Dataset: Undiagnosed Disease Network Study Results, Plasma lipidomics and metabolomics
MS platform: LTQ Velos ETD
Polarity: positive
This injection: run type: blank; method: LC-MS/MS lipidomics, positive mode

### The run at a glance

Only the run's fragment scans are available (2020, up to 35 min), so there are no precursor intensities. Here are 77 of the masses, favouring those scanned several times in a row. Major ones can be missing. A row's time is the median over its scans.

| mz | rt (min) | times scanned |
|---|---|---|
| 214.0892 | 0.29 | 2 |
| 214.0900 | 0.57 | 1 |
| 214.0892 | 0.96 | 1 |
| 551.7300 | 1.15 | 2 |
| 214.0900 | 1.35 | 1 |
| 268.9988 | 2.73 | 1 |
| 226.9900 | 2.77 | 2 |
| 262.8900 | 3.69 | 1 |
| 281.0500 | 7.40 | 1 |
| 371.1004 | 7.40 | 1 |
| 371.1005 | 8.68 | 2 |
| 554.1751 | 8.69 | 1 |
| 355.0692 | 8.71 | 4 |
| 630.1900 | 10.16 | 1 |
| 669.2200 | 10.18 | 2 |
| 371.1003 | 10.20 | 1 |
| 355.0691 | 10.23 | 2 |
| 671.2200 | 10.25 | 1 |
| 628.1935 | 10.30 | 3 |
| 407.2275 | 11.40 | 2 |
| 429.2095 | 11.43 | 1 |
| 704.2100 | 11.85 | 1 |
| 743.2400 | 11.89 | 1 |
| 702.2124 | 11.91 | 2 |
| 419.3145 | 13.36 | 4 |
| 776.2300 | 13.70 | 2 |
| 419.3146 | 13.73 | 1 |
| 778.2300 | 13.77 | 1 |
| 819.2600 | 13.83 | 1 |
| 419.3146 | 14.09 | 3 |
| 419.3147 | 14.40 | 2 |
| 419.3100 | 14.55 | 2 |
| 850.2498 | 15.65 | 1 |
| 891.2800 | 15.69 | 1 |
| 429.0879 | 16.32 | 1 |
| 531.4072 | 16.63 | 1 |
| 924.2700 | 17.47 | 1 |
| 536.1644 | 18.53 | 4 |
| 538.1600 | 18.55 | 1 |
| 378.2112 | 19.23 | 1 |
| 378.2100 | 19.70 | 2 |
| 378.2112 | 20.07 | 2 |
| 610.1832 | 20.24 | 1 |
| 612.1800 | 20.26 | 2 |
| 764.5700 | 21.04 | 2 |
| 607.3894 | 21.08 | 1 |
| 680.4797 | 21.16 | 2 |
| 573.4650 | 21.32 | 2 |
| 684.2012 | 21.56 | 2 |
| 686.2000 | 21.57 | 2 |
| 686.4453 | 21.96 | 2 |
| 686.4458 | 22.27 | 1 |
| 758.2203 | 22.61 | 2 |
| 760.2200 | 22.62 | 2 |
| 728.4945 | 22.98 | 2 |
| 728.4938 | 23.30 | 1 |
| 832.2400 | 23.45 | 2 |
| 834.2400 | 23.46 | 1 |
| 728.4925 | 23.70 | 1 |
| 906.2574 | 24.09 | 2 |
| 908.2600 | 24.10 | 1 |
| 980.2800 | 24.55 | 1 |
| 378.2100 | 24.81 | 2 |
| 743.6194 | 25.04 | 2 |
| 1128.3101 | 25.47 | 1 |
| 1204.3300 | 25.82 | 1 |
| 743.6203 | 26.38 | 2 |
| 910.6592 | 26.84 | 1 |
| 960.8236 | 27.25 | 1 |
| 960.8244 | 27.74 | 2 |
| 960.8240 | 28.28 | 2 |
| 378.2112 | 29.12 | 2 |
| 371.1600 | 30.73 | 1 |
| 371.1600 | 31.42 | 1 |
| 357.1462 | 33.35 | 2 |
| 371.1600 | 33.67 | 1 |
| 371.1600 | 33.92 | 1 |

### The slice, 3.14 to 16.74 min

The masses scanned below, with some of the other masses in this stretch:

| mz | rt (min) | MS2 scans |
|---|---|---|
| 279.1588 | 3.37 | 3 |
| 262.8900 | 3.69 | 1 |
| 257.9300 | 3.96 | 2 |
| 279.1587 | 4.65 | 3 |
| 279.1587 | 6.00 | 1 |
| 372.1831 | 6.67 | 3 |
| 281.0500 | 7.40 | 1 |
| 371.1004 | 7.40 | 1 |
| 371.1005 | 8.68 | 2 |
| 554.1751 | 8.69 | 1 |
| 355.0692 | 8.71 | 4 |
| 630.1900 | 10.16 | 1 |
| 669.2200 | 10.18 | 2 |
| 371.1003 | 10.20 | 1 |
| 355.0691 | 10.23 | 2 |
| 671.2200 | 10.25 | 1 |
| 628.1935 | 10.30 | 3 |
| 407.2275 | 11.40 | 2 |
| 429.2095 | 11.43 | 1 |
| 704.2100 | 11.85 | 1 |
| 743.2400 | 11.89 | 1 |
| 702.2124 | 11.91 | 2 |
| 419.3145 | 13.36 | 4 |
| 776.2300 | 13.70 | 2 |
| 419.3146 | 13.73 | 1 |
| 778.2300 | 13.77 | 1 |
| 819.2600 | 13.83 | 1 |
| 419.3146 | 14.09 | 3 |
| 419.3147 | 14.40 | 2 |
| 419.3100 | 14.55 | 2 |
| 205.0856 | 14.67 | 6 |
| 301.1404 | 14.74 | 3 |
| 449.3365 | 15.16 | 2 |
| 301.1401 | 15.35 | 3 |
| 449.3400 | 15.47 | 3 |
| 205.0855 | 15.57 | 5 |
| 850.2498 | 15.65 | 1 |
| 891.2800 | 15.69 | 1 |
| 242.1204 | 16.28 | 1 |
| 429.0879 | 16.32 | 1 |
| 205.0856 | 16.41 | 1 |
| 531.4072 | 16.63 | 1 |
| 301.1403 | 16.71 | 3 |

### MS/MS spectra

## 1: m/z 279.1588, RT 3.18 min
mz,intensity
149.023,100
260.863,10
Ion C16H23O4+, likely [M+H]+ of C16H22O4; structure open. Likely class: Benzene and substituted derivatives.
Assigned peaks: 149.023 = C8H5O3+
Structure candidates for C16H22O4 [M+H]+, most likely first: Dibutyl phthalate, CCCCOC(=O)c1ccccc1C(=O)OCCCC 29%; Diisobutyl phthalate, CC(C)COC(=O)c1ccccc1C(=O)OCC(C)C 7%; Octyl hydrogen phthalate, CCCCCCCCOC(=O)c1ccccc1C(=O)O 6%; none of these 58%

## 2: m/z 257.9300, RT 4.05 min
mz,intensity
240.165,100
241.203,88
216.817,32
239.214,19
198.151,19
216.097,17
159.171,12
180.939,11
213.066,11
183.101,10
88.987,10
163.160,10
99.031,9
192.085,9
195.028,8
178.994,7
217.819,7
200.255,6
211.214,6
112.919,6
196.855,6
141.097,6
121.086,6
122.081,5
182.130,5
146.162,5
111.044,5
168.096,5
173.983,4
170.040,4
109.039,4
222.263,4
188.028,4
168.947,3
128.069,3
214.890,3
No confident formula. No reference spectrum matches.

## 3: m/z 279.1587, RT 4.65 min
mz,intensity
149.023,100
Ion C16H23O4+, likely [M+H]+ of C16H22O4; structure open. Likely class: Benzene and substituted derivatives.
Assigned peaks: 149.023 = C8H5O3+
Structure candidates for C16H22O4 [M+H]+, most likely first: Diisobutyl phthalate, CC(C)COC(=O)c1ccccc1C(=O)OCC(C)C 24%; Octyl hydrogen phthalate, CCCCCCCCOC(=O)c1ccccc1C(=O)O 7%; Dibutyl phthalate, CCCCOC(=O)c1ccccc1C(=O)OCCCC 6%; none of these 63%

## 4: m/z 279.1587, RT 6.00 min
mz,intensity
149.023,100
Ion C16H23O4+, likely [M+H]+ of C16H22O4; structure open. Likely class: Benzene and substituted derivatives.
Assigned peaks: 149.023 = C8H5O3+
Structure candidates for C16H22O4 [M+H]+, most likely first: Dibutyl phthalate, CCCCOC(=O)c1ccccc1C(=O)OCCCC 29%; Diisobutyl phthalate, CC(C)COC(=O)c1ccccc1C(=O)OCC(C)C 7%; Octyl hydrogen phthalate, CCCCCCCCOC(=O)c1ccccc1C(=O)O 6%; none of these 58%

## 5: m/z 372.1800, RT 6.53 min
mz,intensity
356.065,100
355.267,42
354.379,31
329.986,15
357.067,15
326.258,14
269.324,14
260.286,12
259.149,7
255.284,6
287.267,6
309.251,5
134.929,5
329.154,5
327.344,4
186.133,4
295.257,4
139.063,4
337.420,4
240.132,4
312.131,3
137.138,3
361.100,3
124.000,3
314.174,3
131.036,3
Tentative composition C21H26NO5+.

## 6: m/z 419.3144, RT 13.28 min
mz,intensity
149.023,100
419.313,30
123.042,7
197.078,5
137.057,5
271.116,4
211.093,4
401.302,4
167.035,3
Ion C26H43O4+, likely [M+H]+ of C26H42O4; structure open.
Assigned peaks: 149.023 = C8H5O3+; 419.313 = C26H43O4+ (precursor)
Structure candidates for C26H42O4 [M+H]+, most likely first: Diisononyl phthalate, CC(C)CCCCCCOC(=O)c1ccccc1C(=O)OCCCCCCC(C)C 18%; Octyl decyl phthalate, CCCCCCCCCCOC(=O)c1ccccc1C(=O)OCCCCCCCC 5%; 2-(16-methylheptadecoxycarbonyl)benzoic acid, CC(C)CCCCCCCCCCCCCCCOC(=O)c1ccccc1C(=O)O 4%; 2-octadecoxycarbonylbenzoic acid, CCCCCCCCCCCCCCCCCCOC(=O)c1ccccc1C(=O)O 4%; Dinonyl phthalate, CCCCCCCCCOC(=O)c1ccccc1C(=O)OCCCCCCCCC 4%; none of these 65%

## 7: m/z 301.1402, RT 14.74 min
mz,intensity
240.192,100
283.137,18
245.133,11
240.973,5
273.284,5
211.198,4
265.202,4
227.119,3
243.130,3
Composition C16H22NaO4+; not identified further. Another ion of the same compound would help confirm this.

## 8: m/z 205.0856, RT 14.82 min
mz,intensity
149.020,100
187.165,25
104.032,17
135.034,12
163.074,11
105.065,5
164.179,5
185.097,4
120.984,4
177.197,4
Tentative composition C12H13O3+. Some main peaks are unassigned, so the spectrum may be mixed.

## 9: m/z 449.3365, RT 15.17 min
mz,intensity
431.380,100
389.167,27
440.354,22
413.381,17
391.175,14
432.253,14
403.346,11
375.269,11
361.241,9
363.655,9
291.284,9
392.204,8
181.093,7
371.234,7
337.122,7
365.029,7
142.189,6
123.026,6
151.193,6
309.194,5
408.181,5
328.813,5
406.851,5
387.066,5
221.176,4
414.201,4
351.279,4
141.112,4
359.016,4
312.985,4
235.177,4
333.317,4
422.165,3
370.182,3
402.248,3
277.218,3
Tentative composition C26H45N2O4+. This scan alone may not settle the call. Some main peaks are unassigned, so the spectrum may be mixed.

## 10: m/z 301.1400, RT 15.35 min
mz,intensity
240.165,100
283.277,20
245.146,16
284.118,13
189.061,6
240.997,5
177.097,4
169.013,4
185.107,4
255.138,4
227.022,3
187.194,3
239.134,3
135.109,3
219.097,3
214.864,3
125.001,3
Composition C16H22NaO4+; not identified further. Another ion of the same compound would help confirm this.

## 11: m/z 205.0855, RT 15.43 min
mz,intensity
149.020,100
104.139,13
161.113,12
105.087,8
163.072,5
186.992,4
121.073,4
Tentative composition C12H13O3+. Some main peaks are unassigned, so the spectrum may be mixed.

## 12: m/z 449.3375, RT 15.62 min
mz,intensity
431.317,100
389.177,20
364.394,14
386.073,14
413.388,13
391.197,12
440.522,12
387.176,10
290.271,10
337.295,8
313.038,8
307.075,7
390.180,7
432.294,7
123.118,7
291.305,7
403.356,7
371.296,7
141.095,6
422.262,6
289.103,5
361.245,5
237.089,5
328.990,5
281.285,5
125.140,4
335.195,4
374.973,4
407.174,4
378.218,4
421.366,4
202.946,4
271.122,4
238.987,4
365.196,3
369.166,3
Tentative composition C26H45N2O4+. This scan alone may not settle the call.

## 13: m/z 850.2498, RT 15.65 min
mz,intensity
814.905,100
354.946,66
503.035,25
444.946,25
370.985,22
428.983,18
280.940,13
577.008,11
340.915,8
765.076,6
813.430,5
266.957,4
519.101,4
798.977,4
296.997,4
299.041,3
Reads as siloxane background ion. This scan alone may not settle the call.

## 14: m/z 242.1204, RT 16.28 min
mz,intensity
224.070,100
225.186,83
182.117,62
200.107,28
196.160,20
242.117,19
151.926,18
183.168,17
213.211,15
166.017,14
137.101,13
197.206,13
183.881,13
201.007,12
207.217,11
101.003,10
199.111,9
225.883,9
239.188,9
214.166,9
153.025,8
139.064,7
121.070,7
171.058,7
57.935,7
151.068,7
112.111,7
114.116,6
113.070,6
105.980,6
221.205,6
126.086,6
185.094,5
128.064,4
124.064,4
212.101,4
Low-mass fragments fit 113.070 C5H9N2O+, 112.111 C7H14N+. No confident formula. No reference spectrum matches.

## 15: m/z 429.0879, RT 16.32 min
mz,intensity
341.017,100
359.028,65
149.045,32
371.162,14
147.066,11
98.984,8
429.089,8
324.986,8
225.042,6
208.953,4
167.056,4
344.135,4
Reads as siloxane background ion.

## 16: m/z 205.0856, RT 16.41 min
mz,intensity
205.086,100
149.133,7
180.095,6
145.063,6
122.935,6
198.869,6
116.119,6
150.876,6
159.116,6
Tentative composition C12H13O3+. This scan alone may not settle the call.

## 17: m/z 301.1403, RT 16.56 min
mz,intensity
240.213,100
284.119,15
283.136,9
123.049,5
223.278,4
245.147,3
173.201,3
Composition C16H22NaO4+; not identified further. Another ion of the same compound would help confirm this.

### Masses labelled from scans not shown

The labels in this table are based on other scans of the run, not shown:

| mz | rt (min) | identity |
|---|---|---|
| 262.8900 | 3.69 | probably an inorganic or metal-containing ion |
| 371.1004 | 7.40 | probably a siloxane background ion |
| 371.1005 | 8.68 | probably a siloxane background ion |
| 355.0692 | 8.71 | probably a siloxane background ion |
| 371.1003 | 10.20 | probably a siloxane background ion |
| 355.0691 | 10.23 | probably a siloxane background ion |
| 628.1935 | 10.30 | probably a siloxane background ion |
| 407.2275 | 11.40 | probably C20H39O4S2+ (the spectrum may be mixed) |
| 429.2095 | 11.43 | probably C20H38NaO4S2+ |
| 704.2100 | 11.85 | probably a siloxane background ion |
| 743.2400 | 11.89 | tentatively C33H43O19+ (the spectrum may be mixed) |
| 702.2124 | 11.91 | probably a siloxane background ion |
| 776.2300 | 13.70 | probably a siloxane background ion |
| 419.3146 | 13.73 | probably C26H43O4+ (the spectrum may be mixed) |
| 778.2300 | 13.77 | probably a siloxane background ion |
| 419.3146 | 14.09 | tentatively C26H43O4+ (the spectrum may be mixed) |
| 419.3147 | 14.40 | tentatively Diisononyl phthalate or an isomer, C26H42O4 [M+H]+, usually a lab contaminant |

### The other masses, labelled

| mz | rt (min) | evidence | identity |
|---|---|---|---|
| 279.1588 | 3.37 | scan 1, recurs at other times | probably C16H22O4 [M+H]+ (perhaps background, or a peak's tail) |
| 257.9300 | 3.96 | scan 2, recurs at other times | unknown (perhaps background, or a peak's tail) |
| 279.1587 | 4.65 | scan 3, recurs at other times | probably C16H22O4 [M+H]+ (perhaps background, or a peak's tail) |
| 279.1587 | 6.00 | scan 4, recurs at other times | probably C16H22O4 [M+H]+ (perhaps background, or a peak's tail) |
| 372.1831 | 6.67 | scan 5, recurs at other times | tentatively C21H26NO5+ (perhaps background, or a peak's tail) |
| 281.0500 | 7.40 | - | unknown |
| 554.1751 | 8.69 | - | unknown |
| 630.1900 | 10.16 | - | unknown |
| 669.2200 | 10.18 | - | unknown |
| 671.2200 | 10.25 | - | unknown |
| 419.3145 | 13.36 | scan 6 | probably C26H42O4 [M+H]+ |
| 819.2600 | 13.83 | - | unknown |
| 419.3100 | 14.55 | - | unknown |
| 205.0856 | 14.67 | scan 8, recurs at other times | tentatively C12H13O3+ (the spectrum may be mixed) (perhaps background, or a peak's tail) |
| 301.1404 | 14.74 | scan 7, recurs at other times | probably C16H22NaO4+ (perhaps background, or a peak's tail) |
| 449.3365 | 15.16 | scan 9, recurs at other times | tentatively C26H45N2O4+ (the spectrum may be mixed) (perhaps background, or a peak's tail) |
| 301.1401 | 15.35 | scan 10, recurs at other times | probably C16H22NaO4+ (perhaps background, or a peak's tail) |
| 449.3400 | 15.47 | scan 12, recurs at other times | tentatively C26H45N2O4+ (perhaps background, or a peak's tail) |
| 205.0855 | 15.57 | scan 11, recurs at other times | tentatively C12H13O3+ (the spectrum may be mixed) (perhaps background, or a peak's tail) |
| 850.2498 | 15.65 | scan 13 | probably a siloxane background ion |
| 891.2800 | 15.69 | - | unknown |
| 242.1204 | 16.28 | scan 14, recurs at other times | unknown (perhaps background, or a peak's tail) |
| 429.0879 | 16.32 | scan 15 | probably a siloxane background ion |
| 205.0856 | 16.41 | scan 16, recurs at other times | tentatively C12H13O3+ (perhaps background, or a peak's tail) |
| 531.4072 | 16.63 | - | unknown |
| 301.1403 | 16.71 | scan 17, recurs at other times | probably C16H22NaO4+ (perhaps background, or a peak's tail) |